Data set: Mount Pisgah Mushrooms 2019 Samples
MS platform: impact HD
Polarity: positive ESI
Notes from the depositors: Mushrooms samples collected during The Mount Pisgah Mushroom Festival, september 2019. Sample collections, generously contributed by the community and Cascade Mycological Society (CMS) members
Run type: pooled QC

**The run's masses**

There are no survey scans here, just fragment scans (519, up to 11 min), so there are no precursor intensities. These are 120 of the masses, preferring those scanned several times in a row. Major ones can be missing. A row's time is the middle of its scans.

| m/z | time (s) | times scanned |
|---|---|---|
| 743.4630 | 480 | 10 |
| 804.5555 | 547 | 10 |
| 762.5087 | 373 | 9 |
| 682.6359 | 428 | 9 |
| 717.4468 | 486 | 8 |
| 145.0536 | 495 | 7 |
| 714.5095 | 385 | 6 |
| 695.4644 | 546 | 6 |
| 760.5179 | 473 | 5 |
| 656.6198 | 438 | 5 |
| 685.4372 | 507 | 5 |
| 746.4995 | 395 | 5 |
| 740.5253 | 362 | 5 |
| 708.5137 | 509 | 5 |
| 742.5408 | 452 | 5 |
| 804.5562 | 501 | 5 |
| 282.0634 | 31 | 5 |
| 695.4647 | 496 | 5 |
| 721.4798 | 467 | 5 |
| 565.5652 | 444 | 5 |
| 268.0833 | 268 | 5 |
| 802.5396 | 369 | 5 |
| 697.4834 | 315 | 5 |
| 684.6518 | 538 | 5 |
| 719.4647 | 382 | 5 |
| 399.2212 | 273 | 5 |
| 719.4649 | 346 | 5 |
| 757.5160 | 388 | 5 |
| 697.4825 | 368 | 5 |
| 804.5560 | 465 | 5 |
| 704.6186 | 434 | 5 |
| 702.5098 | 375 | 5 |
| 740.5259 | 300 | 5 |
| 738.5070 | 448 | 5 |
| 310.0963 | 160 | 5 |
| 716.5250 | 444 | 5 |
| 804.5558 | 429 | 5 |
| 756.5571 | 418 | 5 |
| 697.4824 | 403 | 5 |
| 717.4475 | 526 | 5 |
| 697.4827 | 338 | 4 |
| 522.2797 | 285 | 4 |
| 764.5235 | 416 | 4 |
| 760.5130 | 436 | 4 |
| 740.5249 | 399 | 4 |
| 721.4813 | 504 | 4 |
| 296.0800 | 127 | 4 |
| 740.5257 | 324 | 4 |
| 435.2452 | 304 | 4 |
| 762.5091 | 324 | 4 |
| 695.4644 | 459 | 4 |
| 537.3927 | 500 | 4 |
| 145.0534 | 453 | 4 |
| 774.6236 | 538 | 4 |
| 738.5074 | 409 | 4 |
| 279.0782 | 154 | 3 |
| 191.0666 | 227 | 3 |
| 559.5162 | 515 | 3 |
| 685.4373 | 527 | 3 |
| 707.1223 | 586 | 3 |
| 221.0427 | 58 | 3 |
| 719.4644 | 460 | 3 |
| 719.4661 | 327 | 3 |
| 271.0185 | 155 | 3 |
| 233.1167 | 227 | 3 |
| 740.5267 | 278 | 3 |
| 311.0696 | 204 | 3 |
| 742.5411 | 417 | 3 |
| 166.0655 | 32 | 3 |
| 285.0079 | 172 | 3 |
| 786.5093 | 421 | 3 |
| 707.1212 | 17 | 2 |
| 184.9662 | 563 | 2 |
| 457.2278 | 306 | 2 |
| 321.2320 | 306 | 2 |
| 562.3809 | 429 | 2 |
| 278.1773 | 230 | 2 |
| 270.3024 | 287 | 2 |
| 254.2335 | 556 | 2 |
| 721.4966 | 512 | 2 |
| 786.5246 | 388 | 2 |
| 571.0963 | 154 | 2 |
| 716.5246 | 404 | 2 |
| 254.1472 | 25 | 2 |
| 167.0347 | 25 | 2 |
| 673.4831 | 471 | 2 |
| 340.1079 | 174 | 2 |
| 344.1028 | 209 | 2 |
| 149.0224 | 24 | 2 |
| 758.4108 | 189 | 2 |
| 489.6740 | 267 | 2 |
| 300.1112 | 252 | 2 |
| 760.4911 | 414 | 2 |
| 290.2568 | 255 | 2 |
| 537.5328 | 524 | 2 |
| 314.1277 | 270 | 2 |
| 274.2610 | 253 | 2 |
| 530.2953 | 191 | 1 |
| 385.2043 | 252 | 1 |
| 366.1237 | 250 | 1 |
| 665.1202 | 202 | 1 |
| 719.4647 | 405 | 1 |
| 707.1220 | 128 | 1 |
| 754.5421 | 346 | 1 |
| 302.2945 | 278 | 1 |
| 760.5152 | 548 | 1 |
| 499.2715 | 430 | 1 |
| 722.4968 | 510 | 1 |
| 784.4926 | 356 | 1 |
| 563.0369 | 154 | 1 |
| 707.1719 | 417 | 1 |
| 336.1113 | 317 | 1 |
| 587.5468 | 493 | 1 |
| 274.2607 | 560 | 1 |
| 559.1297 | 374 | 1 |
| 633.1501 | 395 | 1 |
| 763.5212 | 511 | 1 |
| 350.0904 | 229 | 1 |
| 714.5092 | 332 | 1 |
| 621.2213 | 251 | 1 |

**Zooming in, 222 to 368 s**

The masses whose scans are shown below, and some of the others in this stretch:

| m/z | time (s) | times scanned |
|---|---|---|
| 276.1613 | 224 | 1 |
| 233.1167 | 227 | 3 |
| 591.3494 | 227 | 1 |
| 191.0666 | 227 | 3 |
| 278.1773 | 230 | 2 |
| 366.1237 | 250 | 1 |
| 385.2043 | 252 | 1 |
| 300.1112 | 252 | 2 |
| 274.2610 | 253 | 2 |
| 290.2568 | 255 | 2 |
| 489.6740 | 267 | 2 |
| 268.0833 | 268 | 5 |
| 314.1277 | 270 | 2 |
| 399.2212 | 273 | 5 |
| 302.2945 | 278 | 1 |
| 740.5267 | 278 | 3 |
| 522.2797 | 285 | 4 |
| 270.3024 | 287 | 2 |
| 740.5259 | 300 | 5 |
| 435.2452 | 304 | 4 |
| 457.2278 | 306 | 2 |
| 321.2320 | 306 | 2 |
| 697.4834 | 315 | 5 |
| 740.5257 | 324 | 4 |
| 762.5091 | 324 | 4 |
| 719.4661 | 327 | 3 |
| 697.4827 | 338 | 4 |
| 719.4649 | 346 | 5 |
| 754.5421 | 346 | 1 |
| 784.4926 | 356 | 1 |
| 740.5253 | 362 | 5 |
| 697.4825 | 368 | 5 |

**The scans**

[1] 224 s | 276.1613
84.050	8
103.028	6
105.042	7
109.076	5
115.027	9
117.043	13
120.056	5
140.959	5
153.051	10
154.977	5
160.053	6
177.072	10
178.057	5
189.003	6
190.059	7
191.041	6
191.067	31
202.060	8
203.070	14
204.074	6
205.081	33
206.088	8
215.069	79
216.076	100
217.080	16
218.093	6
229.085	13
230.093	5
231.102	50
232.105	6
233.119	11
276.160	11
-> Losses from the precursor: C2H7N to 231.102. No formula scored well. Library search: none.

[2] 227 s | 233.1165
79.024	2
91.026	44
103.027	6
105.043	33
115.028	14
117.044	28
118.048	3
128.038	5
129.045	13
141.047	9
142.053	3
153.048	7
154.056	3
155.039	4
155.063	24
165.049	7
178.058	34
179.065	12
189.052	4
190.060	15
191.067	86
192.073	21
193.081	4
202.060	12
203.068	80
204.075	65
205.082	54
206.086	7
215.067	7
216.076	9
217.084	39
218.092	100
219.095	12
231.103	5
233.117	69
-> Ion formula probably C14H17O3+. The call may need more than this one scan. Some main peaks are unassigned, so the spectrum may be mixed.

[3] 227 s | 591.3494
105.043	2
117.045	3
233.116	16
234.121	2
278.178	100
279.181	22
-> Tentative formulas, best first: C28H51N2O11+, score 0.10. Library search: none.

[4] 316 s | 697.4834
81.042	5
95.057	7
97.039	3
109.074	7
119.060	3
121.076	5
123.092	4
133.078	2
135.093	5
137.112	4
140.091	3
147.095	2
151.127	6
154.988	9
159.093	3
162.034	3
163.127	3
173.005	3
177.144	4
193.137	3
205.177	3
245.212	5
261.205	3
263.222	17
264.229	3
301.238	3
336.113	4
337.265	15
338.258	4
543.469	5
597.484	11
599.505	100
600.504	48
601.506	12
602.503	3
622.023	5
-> C39H70O8P+; most likely C39H69O8P as [M+H]+. No structure assigned. (p = 0.91). Class: Glycerophospholipids.
Assigned peaks:
- 599.505 C39H67O4+
- 263.222 C14H31O4+
- 245.212 C14H29O3+
- 154.988 C6H4O3P+

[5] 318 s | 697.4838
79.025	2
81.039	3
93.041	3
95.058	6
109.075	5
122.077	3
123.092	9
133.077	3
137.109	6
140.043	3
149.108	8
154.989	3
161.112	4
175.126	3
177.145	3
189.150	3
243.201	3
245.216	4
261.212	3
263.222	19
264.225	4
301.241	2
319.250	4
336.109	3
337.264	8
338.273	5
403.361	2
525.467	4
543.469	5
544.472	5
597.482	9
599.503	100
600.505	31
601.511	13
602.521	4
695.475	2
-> C39H70O8P+; most likely C39H69O8P as [M+H]+. No structure assigned. (p = 0.91). Class: Glycerophospholipids.
Assigned peaks:
- 599.503 C39H67O4+
- 263.222 C14H31O4+

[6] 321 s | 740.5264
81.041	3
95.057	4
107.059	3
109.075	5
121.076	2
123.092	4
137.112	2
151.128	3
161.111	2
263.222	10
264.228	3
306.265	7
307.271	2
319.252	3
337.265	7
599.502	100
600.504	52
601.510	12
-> Fragments are those of a phosphatidylethanolamine. Mass fits PE 36:4, C41H74NO8P, as [M+H]+.
Assigned peaks:
- 599.502 C39H67O4+
- 306.265 C16H36NO4+
- 263.222 C14H31O4+

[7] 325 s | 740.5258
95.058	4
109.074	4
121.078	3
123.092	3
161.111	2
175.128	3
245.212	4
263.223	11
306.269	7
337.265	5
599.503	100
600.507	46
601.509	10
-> Level 3: PE 36:4 | C41H74NO8P | [M+H]+.
Assigned peaks:
- 599.503 C39H67O4+
- 263.223 C14H31O4+

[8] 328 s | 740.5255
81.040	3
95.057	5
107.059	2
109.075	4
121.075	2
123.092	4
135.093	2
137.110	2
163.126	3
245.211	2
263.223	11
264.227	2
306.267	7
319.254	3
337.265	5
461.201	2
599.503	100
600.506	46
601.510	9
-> [M+H]+ of PE 36:4, C41H74NO8P (rule-based lipid annotation). Sum composition; the individual chains are not resolved.
Assigned peaks:
- 599.503 C39H67O4+
- 263.223 C17H29NO+•

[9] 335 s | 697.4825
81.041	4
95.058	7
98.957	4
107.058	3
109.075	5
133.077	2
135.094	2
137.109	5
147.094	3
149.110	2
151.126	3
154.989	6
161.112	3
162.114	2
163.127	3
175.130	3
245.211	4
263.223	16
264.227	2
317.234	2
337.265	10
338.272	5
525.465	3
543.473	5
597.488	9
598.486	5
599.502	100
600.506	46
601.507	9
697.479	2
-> C39H70O8P+; most likely C39H69O8P as [M+H]+. No structure assigned. (p = 0.92). Class: Glycerophospholipids.
Assigned peaks:
- 697.479 C39H70O8P+ precursor
- 599.502 C39H67O4+
- 597.488 C39H65O4+
- 263.223 C14H31O4+
- 154.989 C6H4O3P+

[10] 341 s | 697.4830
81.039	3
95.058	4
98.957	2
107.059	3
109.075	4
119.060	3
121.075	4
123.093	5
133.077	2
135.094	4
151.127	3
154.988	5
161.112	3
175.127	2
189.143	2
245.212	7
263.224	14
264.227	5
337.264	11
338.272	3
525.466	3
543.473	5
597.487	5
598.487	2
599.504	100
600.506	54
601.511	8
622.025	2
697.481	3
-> C39H70O8P+; most likely C39H69O8P as [M+H]+. No structure assigned. (p = 0.92). Class: Glycerophospholipids.
Assigned peaks:
- 697.481 C39H70O8P+ precursor
- 599.504 C39H67O4+
- 597.487 C39H65O4+
- 245.212 C14H29O3+

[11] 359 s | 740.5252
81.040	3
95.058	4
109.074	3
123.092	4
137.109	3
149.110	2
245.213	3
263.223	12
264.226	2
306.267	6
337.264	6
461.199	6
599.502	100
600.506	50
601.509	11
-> Level 3: PE 36:4 | C41H74NO8P | [M+H]+.
Assigned peaks:
- 599.502 C39H67O4+
- 263.223 C14H31O4+

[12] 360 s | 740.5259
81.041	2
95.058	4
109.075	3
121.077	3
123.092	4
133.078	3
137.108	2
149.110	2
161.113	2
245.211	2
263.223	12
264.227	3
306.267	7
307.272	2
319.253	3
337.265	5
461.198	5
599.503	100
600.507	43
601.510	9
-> Lipid: PE 36:4 (C41H74NO8P, [M+H]+).
Assigned peaks:
- 599.503 C39H67O4+
- 263.223 C17H29NO+•

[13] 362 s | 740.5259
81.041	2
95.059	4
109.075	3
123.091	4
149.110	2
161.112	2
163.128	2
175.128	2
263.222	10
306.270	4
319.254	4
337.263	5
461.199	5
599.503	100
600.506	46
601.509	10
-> Lipid: PE 36:4 (C41H74NO8P, [M+H]+).
Assigned peaks:
- 599.503 C39H67O4+
- 263.222 C14H31O4+

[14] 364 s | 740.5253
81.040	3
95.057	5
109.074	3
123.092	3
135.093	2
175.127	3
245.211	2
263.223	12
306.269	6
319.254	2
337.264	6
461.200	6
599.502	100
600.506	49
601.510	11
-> phosphatidylethanolamine; PE 36:4; C41H74NO8P; [M+H]+. Sum composition; the individual chains are not resolved.
Assigned peaks:
- 599.502 C39H67O4+
- 263.223 C14H31O4+

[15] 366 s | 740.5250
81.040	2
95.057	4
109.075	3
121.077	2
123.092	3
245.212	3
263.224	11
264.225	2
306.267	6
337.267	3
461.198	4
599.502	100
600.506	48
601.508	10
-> Level 3: PE 36:4 | C41H74NO8P | [M+H]+.
Assigned peaks:
- 599.502 C39H67O4+
- 263.224 C17H29NO+•

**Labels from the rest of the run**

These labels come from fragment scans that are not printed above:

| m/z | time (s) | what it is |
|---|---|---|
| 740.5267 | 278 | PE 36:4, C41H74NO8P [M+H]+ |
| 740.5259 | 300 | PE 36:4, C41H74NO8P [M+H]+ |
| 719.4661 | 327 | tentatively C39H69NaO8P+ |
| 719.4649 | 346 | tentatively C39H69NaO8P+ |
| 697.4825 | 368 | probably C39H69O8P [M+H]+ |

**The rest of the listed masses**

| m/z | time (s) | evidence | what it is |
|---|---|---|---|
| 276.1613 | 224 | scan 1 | not assigned |
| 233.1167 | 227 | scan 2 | tentatively C14H17O3+ (the spectrum may be mixed) |
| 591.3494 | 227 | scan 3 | not assigned |
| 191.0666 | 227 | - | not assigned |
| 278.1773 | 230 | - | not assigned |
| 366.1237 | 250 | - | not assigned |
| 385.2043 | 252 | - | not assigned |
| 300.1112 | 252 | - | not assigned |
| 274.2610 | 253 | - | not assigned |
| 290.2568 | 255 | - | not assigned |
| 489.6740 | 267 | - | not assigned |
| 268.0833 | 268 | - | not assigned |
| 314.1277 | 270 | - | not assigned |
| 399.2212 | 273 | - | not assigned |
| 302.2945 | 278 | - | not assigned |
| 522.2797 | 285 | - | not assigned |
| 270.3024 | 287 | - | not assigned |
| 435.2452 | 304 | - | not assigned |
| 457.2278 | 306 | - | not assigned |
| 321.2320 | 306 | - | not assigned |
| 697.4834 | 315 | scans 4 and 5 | probably C39H69O8P [M+H]+ |
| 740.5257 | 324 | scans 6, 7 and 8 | PE 36:4, C41H74NO8P [M+H]+ |
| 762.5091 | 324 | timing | probably [M+Na]+ of the molecule that gives 740.5257 (PE 36:4) |
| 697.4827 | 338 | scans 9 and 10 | probably C39H69O8P [M+H]+ |
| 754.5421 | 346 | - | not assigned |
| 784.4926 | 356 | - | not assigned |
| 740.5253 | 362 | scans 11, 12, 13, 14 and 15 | PE 36:4, C41H74NO8P [M+H]+ |

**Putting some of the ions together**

- At 324 s, 2 masses probably come from one molecule, PE 36:4 (C41H74NO8P): 740.5257 [M+H]+ and 762.5091 [M+Na]+.